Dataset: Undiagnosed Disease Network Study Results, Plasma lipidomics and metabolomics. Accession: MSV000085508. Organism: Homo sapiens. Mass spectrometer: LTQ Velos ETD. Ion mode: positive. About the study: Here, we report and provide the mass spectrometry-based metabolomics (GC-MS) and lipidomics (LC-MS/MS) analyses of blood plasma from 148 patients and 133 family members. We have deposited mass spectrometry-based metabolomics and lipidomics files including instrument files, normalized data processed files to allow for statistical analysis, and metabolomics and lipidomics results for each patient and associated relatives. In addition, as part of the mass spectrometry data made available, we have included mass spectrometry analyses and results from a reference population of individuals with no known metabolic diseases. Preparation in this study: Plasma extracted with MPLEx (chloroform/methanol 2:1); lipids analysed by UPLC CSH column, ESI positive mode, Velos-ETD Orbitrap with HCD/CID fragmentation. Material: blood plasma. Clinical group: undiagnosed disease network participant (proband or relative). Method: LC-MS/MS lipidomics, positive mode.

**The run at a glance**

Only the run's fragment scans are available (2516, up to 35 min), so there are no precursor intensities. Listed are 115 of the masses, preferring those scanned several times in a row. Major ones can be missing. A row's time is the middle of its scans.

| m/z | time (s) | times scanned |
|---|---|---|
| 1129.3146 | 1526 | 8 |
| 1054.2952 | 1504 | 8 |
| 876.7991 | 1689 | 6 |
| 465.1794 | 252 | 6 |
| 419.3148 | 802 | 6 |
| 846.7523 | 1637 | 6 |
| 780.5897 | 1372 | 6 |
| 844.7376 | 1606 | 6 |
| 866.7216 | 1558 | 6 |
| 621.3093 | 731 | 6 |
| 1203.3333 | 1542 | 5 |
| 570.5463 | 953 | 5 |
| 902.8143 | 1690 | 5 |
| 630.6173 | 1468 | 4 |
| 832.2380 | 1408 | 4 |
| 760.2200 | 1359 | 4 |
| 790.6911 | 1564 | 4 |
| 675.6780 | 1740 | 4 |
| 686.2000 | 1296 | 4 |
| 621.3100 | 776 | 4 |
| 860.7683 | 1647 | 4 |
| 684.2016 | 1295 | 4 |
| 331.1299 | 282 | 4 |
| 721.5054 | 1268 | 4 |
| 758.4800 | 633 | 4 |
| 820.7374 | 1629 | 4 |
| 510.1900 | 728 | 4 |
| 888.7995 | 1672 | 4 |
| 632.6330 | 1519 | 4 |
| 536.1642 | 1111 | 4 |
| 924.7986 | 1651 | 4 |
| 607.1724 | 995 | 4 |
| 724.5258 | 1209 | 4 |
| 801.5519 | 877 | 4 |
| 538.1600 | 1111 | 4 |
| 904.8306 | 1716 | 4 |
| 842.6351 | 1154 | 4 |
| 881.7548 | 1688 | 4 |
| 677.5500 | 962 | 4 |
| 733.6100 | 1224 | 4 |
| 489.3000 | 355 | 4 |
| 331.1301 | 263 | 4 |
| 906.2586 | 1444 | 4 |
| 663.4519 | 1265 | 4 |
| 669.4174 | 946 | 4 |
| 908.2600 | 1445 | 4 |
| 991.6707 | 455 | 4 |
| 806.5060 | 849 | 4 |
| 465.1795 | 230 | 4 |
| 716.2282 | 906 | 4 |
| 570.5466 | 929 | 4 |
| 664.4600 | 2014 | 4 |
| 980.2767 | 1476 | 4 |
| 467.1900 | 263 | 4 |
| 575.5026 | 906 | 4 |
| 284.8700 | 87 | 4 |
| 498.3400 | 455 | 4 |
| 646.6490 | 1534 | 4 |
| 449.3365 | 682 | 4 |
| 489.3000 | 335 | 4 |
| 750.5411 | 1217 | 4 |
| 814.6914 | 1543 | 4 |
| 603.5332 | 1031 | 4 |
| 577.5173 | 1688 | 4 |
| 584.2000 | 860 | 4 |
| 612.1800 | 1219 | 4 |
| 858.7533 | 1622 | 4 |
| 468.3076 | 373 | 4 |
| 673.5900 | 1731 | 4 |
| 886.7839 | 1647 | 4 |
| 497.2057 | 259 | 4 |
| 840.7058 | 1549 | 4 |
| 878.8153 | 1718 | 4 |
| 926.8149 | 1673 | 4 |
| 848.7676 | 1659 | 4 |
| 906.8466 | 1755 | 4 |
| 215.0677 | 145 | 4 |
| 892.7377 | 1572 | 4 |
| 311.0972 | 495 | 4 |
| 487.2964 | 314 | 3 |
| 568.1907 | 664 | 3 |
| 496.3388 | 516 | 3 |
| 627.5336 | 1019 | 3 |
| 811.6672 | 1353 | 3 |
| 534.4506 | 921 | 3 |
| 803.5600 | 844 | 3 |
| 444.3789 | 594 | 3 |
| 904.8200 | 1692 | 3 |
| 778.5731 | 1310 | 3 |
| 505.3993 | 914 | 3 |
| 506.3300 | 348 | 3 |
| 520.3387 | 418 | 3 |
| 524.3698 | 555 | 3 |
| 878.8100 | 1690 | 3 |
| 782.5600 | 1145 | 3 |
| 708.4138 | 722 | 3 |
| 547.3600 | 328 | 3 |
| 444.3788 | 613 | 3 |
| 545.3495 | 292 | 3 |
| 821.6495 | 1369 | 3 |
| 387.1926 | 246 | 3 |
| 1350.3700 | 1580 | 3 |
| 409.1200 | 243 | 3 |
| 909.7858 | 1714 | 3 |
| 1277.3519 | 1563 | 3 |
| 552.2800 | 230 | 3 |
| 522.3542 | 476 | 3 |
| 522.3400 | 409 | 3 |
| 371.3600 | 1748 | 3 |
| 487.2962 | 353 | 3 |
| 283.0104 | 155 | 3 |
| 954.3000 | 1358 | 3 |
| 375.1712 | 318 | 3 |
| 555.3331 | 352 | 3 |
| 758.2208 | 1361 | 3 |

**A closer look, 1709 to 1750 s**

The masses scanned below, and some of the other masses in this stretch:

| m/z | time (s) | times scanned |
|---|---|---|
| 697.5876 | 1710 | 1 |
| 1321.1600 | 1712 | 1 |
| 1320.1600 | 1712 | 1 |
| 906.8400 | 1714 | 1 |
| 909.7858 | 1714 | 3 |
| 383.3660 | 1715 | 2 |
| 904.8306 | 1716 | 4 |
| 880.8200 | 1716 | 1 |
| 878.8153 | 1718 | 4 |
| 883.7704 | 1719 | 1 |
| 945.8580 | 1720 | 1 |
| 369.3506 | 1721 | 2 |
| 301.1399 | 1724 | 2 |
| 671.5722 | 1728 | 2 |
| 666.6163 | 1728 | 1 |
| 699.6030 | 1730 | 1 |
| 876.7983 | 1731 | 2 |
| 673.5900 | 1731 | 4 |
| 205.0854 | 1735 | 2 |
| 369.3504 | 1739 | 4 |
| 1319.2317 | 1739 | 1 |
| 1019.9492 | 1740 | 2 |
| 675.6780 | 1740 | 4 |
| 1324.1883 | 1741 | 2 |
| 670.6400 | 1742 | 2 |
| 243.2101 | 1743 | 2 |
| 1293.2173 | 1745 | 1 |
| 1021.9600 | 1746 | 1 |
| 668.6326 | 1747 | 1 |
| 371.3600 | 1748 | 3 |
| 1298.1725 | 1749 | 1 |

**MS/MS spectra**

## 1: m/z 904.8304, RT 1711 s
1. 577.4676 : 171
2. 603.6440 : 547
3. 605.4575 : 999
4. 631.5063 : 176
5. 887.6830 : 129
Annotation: Tentative composition C57H110NO6+. Much of the strong signal is not assigned to this ion.

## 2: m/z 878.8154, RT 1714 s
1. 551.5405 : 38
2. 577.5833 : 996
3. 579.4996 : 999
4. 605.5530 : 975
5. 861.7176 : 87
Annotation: C55H108NO6+; most likely C55H104O6 as [M+NH4]+. No structure assigned.

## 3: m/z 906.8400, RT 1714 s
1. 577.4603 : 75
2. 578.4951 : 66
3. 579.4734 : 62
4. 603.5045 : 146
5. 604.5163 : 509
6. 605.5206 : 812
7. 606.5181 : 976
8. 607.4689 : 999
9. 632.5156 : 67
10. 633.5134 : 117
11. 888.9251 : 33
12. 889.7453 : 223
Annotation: Tentative composition C57H110NO6+. The selected precursor is its M+2 isotope peak.

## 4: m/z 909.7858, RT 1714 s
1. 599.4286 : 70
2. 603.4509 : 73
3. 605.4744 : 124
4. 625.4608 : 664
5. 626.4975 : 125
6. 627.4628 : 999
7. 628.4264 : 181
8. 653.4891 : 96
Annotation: Ion formula C57H106NaO6+; adduct and structure open. This scan alone may not settle the call.

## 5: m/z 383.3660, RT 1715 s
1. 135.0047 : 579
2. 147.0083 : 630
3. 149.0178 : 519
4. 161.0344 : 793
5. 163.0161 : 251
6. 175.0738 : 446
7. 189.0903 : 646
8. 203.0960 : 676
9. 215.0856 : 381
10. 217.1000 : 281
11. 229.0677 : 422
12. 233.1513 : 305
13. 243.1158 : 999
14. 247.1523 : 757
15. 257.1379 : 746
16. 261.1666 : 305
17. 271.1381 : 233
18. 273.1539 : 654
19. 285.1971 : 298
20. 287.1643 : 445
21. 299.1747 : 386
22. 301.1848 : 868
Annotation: Ion formula C28H47+; adduct and structure open. This scan alone may not settle the call. Much of the strong signal is not assigned to this ion.

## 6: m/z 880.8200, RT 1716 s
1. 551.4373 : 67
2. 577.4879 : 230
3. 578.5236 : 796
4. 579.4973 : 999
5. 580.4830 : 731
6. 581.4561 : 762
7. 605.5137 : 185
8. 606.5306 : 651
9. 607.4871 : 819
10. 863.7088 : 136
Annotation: Ion formula C55H108NO6+; adduct and structure open. The selected precursor is its M+2 isotope peak.

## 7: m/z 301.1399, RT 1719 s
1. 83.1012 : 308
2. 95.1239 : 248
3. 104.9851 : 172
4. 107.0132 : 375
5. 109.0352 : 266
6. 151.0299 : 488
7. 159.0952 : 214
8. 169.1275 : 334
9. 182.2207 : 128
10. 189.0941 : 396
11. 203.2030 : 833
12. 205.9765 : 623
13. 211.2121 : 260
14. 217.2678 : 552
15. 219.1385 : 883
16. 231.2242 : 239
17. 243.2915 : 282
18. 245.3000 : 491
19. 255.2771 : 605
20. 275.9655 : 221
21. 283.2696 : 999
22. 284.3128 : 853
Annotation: Ion formula C16H22NaO4+; adduct and structure open. This scan alone may not settle the call.

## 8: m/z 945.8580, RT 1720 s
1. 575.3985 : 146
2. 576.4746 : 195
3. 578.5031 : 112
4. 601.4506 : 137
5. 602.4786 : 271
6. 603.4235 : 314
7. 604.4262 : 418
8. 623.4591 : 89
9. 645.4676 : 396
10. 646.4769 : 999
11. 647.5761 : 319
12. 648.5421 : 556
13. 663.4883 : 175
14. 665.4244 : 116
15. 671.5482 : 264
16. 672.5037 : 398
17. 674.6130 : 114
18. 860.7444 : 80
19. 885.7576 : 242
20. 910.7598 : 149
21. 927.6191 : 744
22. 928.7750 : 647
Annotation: Tentative composition C59H113N2O6+. Another ion of the same compound would help confirm this. Much of the strong signal is not assigned to this ion.

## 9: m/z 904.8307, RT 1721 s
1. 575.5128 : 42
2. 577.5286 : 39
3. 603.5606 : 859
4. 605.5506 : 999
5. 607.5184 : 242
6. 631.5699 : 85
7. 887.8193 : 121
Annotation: Tentative composition C57H110NO6+. This scan alone may not settle the call. (p = 0.79).
Fragment ions: m/z 603.5606 C39H73NO3+•; m/z 605.5506 C39H73O4+; m/z 607.5184 C37H69NO5+•

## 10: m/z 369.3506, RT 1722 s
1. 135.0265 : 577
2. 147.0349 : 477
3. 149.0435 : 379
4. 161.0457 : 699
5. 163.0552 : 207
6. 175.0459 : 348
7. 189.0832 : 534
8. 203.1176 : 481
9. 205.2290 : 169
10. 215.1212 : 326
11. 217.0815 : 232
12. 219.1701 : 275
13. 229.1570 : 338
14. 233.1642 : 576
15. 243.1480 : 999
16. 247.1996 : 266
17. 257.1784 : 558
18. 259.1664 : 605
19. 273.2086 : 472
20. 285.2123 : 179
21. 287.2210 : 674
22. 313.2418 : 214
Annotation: Ion formula C27H45+; adduct and structure open. This scan alone may not settle the call. Much of the strong signal is not assigned to this ion.

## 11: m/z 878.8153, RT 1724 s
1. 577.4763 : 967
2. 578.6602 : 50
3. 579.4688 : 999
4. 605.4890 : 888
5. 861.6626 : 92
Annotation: Ion formula C55H108NO6+; adduct and structure open. This scan alone may not settle the call. Much of the strong signal is not assigned to this ion.

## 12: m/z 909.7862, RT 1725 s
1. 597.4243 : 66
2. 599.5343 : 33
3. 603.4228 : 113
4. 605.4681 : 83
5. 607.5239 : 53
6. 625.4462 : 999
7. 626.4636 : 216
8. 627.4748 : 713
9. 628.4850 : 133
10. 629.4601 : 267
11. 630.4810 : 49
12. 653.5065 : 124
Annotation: Tentative composition C59H105O6+. This scan alone may not settle the call. Much of the strong signal is not assigned to this ion.

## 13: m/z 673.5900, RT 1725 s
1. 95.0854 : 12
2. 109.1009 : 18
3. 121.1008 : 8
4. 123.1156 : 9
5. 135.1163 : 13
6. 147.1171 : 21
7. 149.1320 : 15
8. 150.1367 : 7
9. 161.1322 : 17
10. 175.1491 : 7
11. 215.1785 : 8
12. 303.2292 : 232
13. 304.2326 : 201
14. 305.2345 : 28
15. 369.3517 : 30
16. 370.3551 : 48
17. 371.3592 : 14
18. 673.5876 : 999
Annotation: Tentative composition C45H78NaO2+. This scan alone may not settle the call.

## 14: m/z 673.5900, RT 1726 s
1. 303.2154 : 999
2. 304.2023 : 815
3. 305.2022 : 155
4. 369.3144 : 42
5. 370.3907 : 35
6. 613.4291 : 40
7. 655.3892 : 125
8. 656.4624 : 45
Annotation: Tentative composition C45H78NaO2+. This scan alone may not settle the call. Much of the strong signal is not assigned to this ion.

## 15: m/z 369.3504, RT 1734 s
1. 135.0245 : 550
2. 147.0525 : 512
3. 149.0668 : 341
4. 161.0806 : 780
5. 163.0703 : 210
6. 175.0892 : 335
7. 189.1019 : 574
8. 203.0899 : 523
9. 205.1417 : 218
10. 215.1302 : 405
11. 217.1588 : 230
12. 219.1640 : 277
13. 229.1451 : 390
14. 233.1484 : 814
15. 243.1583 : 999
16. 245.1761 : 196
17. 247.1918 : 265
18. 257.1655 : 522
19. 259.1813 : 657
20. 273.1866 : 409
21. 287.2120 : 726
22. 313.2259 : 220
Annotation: Ion formula C27H45+; adduct and structure open. This scan alone may not settle the call. Much of the strong signal is not assigned to this ion.

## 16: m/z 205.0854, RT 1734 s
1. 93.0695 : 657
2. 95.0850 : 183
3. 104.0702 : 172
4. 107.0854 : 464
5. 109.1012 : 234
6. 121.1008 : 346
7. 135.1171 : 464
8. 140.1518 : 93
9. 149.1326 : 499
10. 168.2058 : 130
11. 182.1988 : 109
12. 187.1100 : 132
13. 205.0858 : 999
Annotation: Ion formula C12H13O3+; adduct and structure open.

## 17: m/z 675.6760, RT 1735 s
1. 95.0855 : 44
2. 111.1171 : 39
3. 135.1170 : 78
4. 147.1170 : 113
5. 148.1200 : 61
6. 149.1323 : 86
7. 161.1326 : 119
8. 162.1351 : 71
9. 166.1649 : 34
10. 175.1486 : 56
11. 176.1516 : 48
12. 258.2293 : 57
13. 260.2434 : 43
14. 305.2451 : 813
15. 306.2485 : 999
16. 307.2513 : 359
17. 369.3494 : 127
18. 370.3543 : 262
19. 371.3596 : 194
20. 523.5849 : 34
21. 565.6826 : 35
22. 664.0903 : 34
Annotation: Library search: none. No confident formula. By mass alone: 161.1326 C12H17+, 149.1323 C11H17+, 147.1170 C11H15+, 135.1170 C10H15+.

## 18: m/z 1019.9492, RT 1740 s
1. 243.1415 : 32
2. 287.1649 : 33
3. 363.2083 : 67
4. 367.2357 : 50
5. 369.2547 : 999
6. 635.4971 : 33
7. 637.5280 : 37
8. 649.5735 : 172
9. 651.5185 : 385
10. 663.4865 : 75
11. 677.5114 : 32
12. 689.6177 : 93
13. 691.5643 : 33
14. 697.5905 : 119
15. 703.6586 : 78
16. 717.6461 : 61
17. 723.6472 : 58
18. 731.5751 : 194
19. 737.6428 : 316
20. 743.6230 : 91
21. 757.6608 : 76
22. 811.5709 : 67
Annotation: Tentative composition C72H123O2+. This scan alone may not settle the call.

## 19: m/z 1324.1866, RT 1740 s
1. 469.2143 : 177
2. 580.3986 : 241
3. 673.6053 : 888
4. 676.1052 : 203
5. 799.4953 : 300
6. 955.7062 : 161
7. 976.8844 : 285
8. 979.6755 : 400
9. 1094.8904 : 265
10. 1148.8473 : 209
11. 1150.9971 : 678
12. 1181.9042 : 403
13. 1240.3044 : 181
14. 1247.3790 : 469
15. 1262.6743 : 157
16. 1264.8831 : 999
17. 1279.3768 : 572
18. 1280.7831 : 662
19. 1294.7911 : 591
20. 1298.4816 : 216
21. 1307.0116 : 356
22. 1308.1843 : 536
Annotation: Ion formula C90H156NaO4+; adduct and structure open. Another ion of the same compound would help confirm this. Much of the strong signal is not assigned to this ion.

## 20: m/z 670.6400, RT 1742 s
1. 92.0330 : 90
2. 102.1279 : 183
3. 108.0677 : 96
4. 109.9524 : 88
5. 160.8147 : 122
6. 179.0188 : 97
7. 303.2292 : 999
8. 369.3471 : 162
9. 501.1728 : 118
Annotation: Tentative composition C45H82NO2+. The selected precursor is its M+2 isotope peak.

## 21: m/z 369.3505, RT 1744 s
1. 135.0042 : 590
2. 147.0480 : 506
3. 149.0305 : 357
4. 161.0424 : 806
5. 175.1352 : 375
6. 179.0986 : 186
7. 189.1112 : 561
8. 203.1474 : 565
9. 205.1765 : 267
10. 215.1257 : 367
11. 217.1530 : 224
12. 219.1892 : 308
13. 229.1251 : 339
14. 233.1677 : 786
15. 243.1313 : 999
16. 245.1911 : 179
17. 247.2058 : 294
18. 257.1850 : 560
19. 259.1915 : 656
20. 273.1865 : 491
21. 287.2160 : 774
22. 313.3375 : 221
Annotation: Tentative composition C27H45+. This scan alone may not settle the call. Much of the strong signal is not assigned to this ion.

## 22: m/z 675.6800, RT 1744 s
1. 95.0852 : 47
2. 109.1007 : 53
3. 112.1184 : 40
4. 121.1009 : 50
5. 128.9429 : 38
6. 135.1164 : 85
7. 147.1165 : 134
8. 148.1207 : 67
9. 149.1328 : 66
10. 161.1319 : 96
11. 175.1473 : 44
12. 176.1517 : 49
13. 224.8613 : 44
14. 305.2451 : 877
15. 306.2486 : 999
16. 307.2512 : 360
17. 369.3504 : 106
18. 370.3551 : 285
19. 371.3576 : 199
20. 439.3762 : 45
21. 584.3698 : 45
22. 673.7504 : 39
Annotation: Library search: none. No confident formula. By mass alone: 161.1319 C12H17+, 149.1328 C11H17+, 147.1165 C11H15+, 135.1164 C10H15+, 121.1009 C9H13+, 109.1007 C8H13+.

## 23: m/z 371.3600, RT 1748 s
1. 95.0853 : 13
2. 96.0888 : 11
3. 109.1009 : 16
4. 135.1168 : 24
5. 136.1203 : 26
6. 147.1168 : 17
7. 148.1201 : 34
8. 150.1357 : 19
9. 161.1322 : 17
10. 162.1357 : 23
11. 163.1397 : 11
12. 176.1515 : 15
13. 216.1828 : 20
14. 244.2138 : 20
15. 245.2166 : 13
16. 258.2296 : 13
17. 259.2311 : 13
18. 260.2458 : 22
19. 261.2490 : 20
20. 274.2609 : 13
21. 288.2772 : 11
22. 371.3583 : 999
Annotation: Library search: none. No confident formula. By mass alone: 161.1322 C12H17+, 147.1168 C11H15+, 135.1168 C10H15+, 109.1009 C8H13+, 95.0853 C7H11+.

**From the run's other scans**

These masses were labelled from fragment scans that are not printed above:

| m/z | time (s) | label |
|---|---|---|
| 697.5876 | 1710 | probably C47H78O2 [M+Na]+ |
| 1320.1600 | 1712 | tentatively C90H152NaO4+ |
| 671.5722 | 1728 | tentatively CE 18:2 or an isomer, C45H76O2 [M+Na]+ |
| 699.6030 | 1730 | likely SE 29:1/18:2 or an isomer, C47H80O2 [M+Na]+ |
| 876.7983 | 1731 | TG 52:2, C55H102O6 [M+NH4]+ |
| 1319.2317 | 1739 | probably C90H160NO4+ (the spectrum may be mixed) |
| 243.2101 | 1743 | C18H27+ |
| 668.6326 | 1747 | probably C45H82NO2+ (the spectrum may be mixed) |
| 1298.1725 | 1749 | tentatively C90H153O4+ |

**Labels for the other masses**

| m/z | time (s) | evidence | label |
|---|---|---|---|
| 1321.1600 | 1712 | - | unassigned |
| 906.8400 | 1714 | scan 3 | perhaps an isotope peak of C57H110NO6+ |
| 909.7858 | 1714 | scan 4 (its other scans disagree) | probably C57H106NaO6+ |
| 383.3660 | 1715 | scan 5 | probably C28H47+ (the spectrum may be mixed) |
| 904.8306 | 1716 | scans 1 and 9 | tentatively C57H110NO6+ (the spectrum may be mixed) |
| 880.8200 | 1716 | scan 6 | perhaps an isotope peak of C55H108NO6+ |
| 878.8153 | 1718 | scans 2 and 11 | probably C55H104O6 [M+NH4]+ |
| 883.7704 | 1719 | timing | probably [M+Na]+ of the molecule that gives 878.8153 (C55H104O6) |
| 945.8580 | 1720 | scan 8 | tentatively C59H113N2O6+ (the spectrum may be mixed) |
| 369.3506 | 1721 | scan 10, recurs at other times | probably C27H45+ (the spectrum may be mixed) (perhaps background, or a peak's tail) |
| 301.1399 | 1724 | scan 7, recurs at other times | probably C16H22NaO4+ (perhaps background, or a peak's tail) |
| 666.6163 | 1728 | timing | probably [M+NH4]+ of the molecule that gives 671.5722 (tentatively CE 18:2 or an isomer) |
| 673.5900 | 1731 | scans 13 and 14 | tentatively C45H78NaO2+ |
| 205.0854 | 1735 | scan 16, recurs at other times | probably C12H13O3+ (perhaps background, or a peak's tail) |
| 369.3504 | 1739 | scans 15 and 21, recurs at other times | probably C27H45+ (the spectrum may be mixed) (perhaps background, or a peak's tail) |
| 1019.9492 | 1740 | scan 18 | tentatively C72H123O2+ |
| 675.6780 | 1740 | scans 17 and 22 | unassigned |
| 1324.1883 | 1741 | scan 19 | probably C90H156NaO4+ (the spectrum may be mixed) |
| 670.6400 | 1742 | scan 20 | perhaps an isotope peak of C45H82NO2+ |
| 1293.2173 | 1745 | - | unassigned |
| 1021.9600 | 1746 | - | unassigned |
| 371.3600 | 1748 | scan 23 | unassigned |

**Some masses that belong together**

- At 1718 s, 2 masses probably come from one molecule, C55H104O6: 878.8153 [M+NH4]+ and 883.7704 [M+Na]+.
- At 1728 s, 2 masses probably come from one molecule, tentatively CE 18:2 or an isomer (C45H76O2): 671.5722 [M+Na]+ and 666.6163 [M+NH4]+.